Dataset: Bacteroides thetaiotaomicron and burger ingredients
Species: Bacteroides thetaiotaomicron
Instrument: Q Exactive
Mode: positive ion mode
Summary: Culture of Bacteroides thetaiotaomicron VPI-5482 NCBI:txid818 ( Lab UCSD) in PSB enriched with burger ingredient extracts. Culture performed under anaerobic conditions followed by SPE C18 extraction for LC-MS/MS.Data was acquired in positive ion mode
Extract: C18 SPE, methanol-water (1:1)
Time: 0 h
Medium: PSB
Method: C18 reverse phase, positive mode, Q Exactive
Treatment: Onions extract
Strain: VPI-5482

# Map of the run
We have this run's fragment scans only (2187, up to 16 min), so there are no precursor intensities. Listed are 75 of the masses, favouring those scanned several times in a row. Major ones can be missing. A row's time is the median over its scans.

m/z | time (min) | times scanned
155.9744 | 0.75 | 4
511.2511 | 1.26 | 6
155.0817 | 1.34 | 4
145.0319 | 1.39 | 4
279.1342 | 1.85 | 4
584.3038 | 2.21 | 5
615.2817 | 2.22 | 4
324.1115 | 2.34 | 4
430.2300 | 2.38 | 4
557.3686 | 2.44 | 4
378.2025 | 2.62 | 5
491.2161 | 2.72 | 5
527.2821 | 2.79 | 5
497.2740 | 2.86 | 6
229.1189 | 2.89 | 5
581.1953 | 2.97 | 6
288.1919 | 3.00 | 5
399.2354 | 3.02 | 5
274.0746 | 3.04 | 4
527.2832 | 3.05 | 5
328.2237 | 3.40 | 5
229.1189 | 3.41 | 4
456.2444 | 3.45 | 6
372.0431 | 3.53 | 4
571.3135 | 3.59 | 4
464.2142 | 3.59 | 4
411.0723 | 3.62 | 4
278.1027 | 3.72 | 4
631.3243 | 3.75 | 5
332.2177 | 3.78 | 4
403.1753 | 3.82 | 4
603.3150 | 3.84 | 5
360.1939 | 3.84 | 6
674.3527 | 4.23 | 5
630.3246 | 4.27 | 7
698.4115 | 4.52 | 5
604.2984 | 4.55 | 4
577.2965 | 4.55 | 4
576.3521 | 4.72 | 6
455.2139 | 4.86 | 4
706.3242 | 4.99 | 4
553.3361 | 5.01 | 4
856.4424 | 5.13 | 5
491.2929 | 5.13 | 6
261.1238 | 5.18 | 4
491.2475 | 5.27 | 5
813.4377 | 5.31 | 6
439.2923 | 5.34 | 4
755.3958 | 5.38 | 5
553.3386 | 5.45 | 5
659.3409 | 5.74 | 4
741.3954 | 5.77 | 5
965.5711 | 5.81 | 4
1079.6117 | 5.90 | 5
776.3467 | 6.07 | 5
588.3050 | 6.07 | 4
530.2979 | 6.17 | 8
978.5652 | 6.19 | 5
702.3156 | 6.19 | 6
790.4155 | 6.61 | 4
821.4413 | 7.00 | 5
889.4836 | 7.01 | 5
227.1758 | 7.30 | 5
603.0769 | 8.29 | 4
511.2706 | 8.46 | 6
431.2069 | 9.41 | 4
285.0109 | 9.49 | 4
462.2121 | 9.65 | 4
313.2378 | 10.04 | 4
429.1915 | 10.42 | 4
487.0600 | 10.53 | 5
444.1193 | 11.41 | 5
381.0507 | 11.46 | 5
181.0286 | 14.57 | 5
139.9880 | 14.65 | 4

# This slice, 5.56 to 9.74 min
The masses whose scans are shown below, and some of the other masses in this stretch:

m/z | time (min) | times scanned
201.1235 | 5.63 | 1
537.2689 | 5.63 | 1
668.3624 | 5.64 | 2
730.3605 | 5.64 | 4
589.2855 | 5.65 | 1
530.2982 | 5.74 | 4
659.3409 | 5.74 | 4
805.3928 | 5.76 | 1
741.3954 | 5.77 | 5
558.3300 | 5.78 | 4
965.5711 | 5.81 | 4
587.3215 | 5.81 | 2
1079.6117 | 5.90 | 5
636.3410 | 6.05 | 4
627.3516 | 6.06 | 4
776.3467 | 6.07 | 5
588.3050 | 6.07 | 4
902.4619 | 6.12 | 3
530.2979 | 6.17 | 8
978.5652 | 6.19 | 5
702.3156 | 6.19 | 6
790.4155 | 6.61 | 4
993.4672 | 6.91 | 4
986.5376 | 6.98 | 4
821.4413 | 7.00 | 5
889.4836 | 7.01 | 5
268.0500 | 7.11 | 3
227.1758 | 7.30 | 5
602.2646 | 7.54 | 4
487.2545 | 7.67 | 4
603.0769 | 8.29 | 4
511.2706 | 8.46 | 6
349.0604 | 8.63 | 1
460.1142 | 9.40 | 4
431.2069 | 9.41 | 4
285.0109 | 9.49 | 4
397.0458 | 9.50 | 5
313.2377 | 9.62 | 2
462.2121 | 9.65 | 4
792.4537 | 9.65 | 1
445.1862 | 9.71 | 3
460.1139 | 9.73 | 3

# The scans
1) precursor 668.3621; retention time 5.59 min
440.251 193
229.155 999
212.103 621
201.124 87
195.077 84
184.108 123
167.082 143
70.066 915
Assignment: Likely formula C30H49N7O10 ([M+H]+, ion C30H50N7O10+).
Peaks: 70.066: C4H8N+ | 167.082: C8H11N2O2+ | 184.108: C8H14N3O2+ | 195.077: C9H11N2O3+ | 201.124: C9H17N2O3+ | 212.103: C9H14N3O3+ | 229.155: C11H21N2O3+ | 440.251: C20H34N5O6+

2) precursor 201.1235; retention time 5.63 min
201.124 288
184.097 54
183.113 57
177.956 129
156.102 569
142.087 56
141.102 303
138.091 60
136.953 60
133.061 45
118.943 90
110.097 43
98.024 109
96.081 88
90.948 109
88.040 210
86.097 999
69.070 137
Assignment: Ion formula probably C9H17N2O3+.
Peaks: 69.070: C5H9+ loss of C4H8N2O3 | 86.097: C5H12N+ loss of C4H5NO3 | 88.040: C3H6NO2+ loss of C6H11NO | 96.081: C6H10N+ loss of C3H7NO3 | 98.024: C4H4NO2+ loss of C5H13NO | 110.097: C7H12N+ loss of C2H5NO3 | 133.061: C4H9N2O3+ loss of C5H8 | 138.091: C8H12NO+ loss of CH5NO2 | 141.102: C7H13N2O+ loss of C2H4O2 | 142.087: C7H12NO2+ loss of C2H5NO | 156.102: C8H14NO2+ loss of CH3NO | 183.113: C9H15N2O2+ loss of H2O | 184.097: C9H14NO3+ loss of NH3 | 201.124: C9H17N2O3+ precursor

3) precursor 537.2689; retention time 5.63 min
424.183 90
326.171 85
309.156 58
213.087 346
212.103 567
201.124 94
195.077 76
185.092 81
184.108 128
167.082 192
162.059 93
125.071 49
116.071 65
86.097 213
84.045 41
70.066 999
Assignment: Likely formula C24H36N6O8 ([M+H]+, ion C24H37N6O8+). Likely class: Peptidomimetics.
Peaks: 70.066: C4H8N+ | 84.045: C4H6NO+ | 86.097: C5H12N+ | 116.071: C5H10NO2+ | 125.071: C6H9N2O+ | 167.082: C8H11N2O2+ | 184.108: C8H14N3O2+ | 185.092: C8H13N2O3+ | 195.077: C9H11N2O3+ | 201.124: C9H17N2O3+ | 212.103: C9H14N3O3+ | 213.087: C9H13N2O4+ | 326.171: C15H24N3O5+ | 424.183: C18H26N5O7+ loss of C6H11NO

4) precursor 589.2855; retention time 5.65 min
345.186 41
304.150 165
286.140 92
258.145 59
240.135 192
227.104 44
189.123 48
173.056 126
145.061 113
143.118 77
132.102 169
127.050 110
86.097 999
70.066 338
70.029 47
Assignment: Likely formula C24H40N6O11 ([M+H]+, ion C24H41N6O11+).
Peaks: 70.029: C3H4NO+ | 70.066: C4H8N+ | 86.097: C5H12N+ | 127.050: C5H7N2O2+ | 132.102: C6H14NO2+ | 143.118: C7H15N2O+ | 145.061: C5H9N2O3+ | 173.056: C6H9N2O4+ | 189.123: C8H17N2O3+ | 240.135: C11H18N3O3+ | 258.145: C11H20N3O4+ | 286.140: C12H20N3O5+ | 304.150: C12H22N3O6+

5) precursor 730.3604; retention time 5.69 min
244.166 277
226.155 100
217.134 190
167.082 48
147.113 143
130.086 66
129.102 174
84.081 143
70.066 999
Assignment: Composition C35H52N7O8S+; not identified further. Likely class: Carboxylic acids and derivatives.
Peaks: 70.066: C4H8N+ | 84.081: C5H10N+ | 129.102: C6H13N2O+ | 130.086: C6H12NO2+ | 147.113: C6H15N2O2+ | 167.082: C8H11N2O2+ | 217.134: C13H17N2O+ | 226.155: C11H20N3O2+ | 244.166: C11H22N3O3+

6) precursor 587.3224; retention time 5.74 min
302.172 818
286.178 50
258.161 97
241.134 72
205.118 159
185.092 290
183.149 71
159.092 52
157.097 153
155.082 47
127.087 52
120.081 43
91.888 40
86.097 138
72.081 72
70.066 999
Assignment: Composition C29H43N6O7+; not identified further. Likely class: Polypeptides.
Peaks: 70.066: C4H8N+ | 72.081: C4H10N+ | 86.097: C5H12N+ | 120.081: C8H10N+ | 127.087: C6H11N2O+ | 155.082: C7H11N2O2+ | 157.097: C7H13N2O2+ | 159.092: C10H11N2+ | 183.149: C10H19N2O+ | 185.092: C8H13N2O3+ | 205.118: C8H17N2O4+ | 241.134: C15H17N2O+ | 258.161: C15H20N3O+ | 302.172: C13H24N3O5+

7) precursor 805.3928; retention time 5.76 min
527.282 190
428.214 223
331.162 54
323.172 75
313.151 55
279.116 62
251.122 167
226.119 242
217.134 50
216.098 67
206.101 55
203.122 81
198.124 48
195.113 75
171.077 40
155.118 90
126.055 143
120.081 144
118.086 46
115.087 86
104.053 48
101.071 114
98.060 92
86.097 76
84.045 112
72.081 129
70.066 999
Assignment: Likely formula C37H56N8O10S ([M+H]+, ion C37H57N8O10S+). Likely class: Polypeptides.
Candidates for C37H56N8O10S [M+H]+, with the chance of each: CSCCC(N)C(=O)NC(Cc1ccccc1)C(=O)N1CCCC1C(=O)N1CCCC1C(=O)NC(CCC(N)=O)C(=O)NC(CO)C(=O)NC(C(=O)O)C(C)C (in silico), p=0.19 | other, p=0.81
Peaks: 70.066: C4H8N+ | 72.081: C4H10N+ | 84.045: C4H6NO+ | 86.097: C5H12N+ | 98.060: C5H8NO+ | 101.071: C4H9N2O+ | 104.053: C4H10NS+ | 115.087: C5H11N2O+ | 118.086: C5H12NO2+ | 120.081: C8H10N+ | 126.055: C6H8NO2+ | 155.118: C8H15N2O+ | 171.077: C7H11N2O3+ | 198.124: C9H16N3O2+ | 203.122: C9H19N2OS+ | 216.098: C8H14N3O4+ | 217.134: C13H17N2O+ | 226.119: C10H16N3O3+ | 313.151: C13H21N4O5+ | 323.172: C15H23N4O4+ | 428.214: C18H30N5O7+

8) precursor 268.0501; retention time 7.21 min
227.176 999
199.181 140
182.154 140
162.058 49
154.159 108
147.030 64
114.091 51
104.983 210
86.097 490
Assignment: Ion formula probably C9H18NO2S3+. A better scan would help confirm this. Much of the strong signal is not assigned to this ion.

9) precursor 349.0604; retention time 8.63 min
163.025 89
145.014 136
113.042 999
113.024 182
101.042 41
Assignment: Formula candidates: C14H13N4O5S+, score 0.82. If right, neutral C14H12N4O5S, [M+H]+. Assuming C14H13N4O5S+: fragment formulas: 113.042 C6H9S+, 113.024 C5H5O3+.

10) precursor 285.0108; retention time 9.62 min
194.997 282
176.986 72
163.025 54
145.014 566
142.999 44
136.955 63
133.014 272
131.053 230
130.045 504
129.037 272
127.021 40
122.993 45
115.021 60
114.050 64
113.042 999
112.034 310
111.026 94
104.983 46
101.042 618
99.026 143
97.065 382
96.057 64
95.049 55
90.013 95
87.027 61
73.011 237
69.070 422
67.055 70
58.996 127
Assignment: Fragments with one fitting formula: 69.070 C5H9+, 67.055 C5H7+.

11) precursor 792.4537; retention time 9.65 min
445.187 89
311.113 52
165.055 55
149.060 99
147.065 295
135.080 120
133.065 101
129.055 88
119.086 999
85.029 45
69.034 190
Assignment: Fragments with one fitting formula: 147.065 C6H11O4+, 135.080 C9H11O+, 129.055 C6H9O3+, 119.086 C9H11+, 69.034 C4H5O+.

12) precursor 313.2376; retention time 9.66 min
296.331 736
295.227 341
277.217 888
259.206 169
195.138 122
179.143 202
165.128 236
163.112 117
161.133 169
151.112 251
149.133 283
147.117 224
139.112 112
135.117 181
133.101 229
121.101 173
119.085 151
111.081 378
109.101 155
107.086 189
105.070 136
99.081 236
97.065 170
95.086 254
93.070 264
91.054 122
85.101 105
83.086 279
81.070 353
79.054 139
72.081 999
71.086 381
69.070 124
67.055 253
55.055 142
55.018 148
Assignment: Composition C18H33O4+; not identified further.
Peaks: 55.018: C3H3O+ | 55.055: C4H7+ | 67.055: C5H7+ | 69.070: C5H9+ | 71.086: C5H11+ | 79.054: C6H7+ | 81.070: C6H9+ | 83.086: C6H11+ | 85.101: C6H13+ | 91.054: C7H7+ | 93.070: C7H9+ | 95.086: C7H11+ | 97.065: C6H9O+ | 99.081: C6H11O+ | 105.070: C8H9+ | 107.086: C8H11+ | 109.101: C8H13+ | 111.081: C7H11O+ | 119.085: C9H11+ | 121.101: C9H13+ loss of C9H20O4 | 133.101: C10H13+ | 135.117: C10H15+ loss of C8H18O4 | 139.112: C9H15O+ loss of C9H18O3 | 147.117: C11H15+ | 149.133: C11H17+ loss of C7H16O4 | 151.112: C10H15O+ loss of C8H18O3 | 161.133: C12H17+ | 163.112: C11H15O+ | 165.128: C11H17O+ loss of C7H16O3 | 179.143: C12H19O+ loss of C6H14O3 | 195.138: C12H19O2+ loss of C6H14O2 | 259.206: C18H27O+ loss of 3 H2O | 277.217: C18H29O2+ loss of 2 H2O | 295.227: C18H31O3+ loss of H2O

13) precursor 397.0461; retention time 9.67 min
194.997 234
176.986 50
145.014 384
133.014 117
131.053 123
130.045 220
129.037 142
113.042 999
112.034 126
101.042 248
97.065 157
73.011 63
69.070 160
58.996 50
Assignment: Formula candidates: C14H13N4O8S+, score 0.12. Fragments with one fitting formula: 97.065 C6H9O+, 69.070 C5H9+.

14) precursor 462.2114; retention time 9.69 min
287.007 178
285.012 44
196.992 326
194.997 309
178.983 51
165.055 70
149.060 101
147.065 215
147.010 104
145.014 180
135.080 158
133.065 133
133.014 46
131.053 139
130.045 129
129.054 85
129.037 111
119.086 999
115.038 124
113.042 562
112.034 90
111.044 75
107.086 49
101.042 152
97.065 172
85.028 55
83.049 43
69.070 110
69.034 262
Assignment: Likely formula C24H28O8 ([M+NH4]+, ion C24H32NO8+). A better scan would help confirm this.
Peaks: 69.034: C4H5O+ | 69.070: C5H9+ | 83.049: C5H7O+ | 85.028: C4H5O2+ | 97.065: C6H9O+ | 107.086: C8H11+ | 111.044: C6H7O2+ | 119.086: C9H11+ | 129.054: C6H9O3+ | 133.065: C9H9O+ | 135.080: C9H11O+ | 145.014: C5H5O5+ | 147.065: C6H11O4+ | 149.060: C9H9O2+ | 165.055: C9H9O3+ | 178.983: C4H3O8+

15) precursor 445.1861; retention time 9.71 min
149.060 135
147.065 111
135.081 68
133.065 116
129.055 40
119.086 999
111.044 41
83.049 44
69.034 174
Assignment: Appears at about the same time as scan 14, and together they fit one molecule, C24H28O8, as [M+NH4]+ there and [M+H]+ here. The ion is then C24H29O8+.
Peaks: 69.034: C4H5O+ | 83.049: C5H7O+ | 111.044: C6H7O2+ | 119.086: C9H11+ | 129.055: C6H9O3+ | 133.065: C9H9O+ | 135.081: C9H11O+ | 147.065: C6H11O4+ | 149.060: C9H9O2+

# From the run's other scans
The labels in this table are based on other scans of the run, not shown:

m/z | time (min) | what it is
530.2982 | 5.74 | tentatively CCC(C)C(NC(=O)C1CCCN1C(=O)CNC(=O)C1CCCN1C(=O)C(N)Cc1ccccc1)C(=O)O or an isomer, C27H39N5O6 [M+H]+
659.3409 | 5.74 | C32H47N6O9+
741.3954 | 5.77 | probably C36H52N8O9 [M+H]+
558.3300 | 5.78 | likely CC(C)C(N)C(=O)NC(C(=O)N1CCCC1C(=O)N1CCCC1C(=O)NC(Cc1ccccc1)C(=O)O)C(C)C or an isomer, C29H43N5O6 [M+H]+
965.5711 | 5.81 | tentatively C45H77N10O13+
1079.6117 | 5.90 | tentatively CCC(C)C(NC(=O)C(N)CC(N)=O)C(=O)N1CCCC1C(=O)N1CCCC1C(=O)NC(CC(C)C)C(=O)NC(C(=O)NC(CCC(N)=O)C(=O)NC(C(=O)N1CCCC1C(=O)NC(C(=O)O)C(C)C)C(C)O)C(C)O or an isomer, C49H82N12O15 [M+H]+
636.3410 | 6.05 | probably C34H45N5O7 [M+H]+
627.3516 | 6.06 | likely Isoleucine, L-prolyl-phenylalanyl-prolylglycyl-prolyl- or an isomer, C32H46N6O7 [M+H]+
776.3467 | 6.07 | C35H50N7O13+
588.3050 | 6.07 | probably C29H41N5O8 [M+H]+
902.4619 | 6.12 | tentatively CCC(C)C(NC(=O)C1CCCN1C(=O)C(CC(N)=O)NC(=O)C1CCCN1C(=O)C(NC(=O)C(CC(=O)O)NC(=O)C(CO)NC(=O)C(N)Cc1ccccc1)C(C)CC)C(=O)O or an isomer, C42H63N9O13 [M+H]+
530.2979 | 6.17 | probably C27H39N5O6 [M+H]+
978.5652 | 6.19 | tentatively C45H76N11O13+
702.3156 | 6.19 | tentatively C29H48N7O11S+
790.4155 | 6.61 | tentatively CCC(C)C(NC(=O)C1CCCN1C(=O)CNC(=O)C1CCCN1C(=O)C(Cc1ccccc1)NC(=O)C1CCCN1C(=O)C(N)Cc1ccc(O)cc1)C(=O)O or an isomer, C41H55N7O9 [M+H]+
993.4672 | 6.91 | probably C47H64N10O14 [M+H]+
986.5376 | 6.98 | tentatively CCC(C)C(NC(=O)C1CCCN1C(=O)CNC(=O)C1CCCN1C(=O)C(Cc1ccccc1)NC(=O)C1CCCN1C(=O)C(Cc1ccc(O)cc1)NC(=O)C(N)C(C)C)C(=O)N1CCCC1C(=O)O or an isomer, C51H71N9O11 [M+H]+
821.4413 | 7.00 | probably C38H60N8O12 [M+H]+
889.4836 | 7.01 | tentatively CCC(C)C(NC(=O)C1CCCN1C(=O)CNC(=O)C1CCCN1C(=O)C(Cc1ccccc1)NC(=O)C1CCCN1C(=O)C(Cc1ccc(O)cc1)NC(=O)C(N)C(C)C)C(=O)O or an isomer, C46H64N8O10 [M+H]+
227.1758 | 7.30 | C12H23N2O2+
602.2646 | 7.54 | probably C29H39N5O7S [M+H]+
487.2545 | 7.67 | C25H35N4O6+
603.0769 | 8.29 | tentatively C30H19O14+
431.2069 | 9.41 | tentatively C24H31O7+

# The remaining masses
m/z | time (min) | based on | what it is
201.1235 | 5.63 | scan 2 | tentatively C9H17N2O3+
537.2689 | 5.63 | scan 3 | probably C24H36N6O8 [M+H]+
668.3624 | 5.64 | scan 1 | probably C30H49N7O10 [M+H]+
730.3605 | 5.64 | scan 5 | C35H52N7O8S+
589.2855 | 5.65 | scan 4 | probably C24H40N6O11 [M+H]+
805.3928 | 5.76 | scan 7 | probably C37H56N8O10S [M+H]+
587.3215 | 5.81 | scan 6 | C29H43N6O7+
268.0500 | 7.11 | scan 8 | tentatively C9H18NO2S3+ (the spectrum may be mixed)
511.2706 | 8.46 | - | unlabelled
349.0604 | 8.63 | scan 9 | unlabelled
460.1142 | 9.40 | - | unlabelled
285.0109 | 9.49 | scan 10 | unlabelled
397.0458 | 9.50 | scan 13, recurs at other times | unlabelled (perhaps background, or a peak's tail)
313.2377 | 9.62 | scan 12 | C18H33O4+
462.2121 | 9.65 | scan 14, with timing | probably [M+NH4]+ of the molecule that gives 445.1862 (C24H28O8)
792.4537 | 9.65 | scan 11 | unlabelled
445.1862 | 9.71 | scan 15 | probably C24H28O8 [M+H]+
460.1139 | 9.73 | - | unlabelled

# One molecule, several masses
- At 9.71 min, 2 masses probably come from one molecule, C24H28O8: 445.1862 [M+H]+ and 462.2121 [M+NH4]+.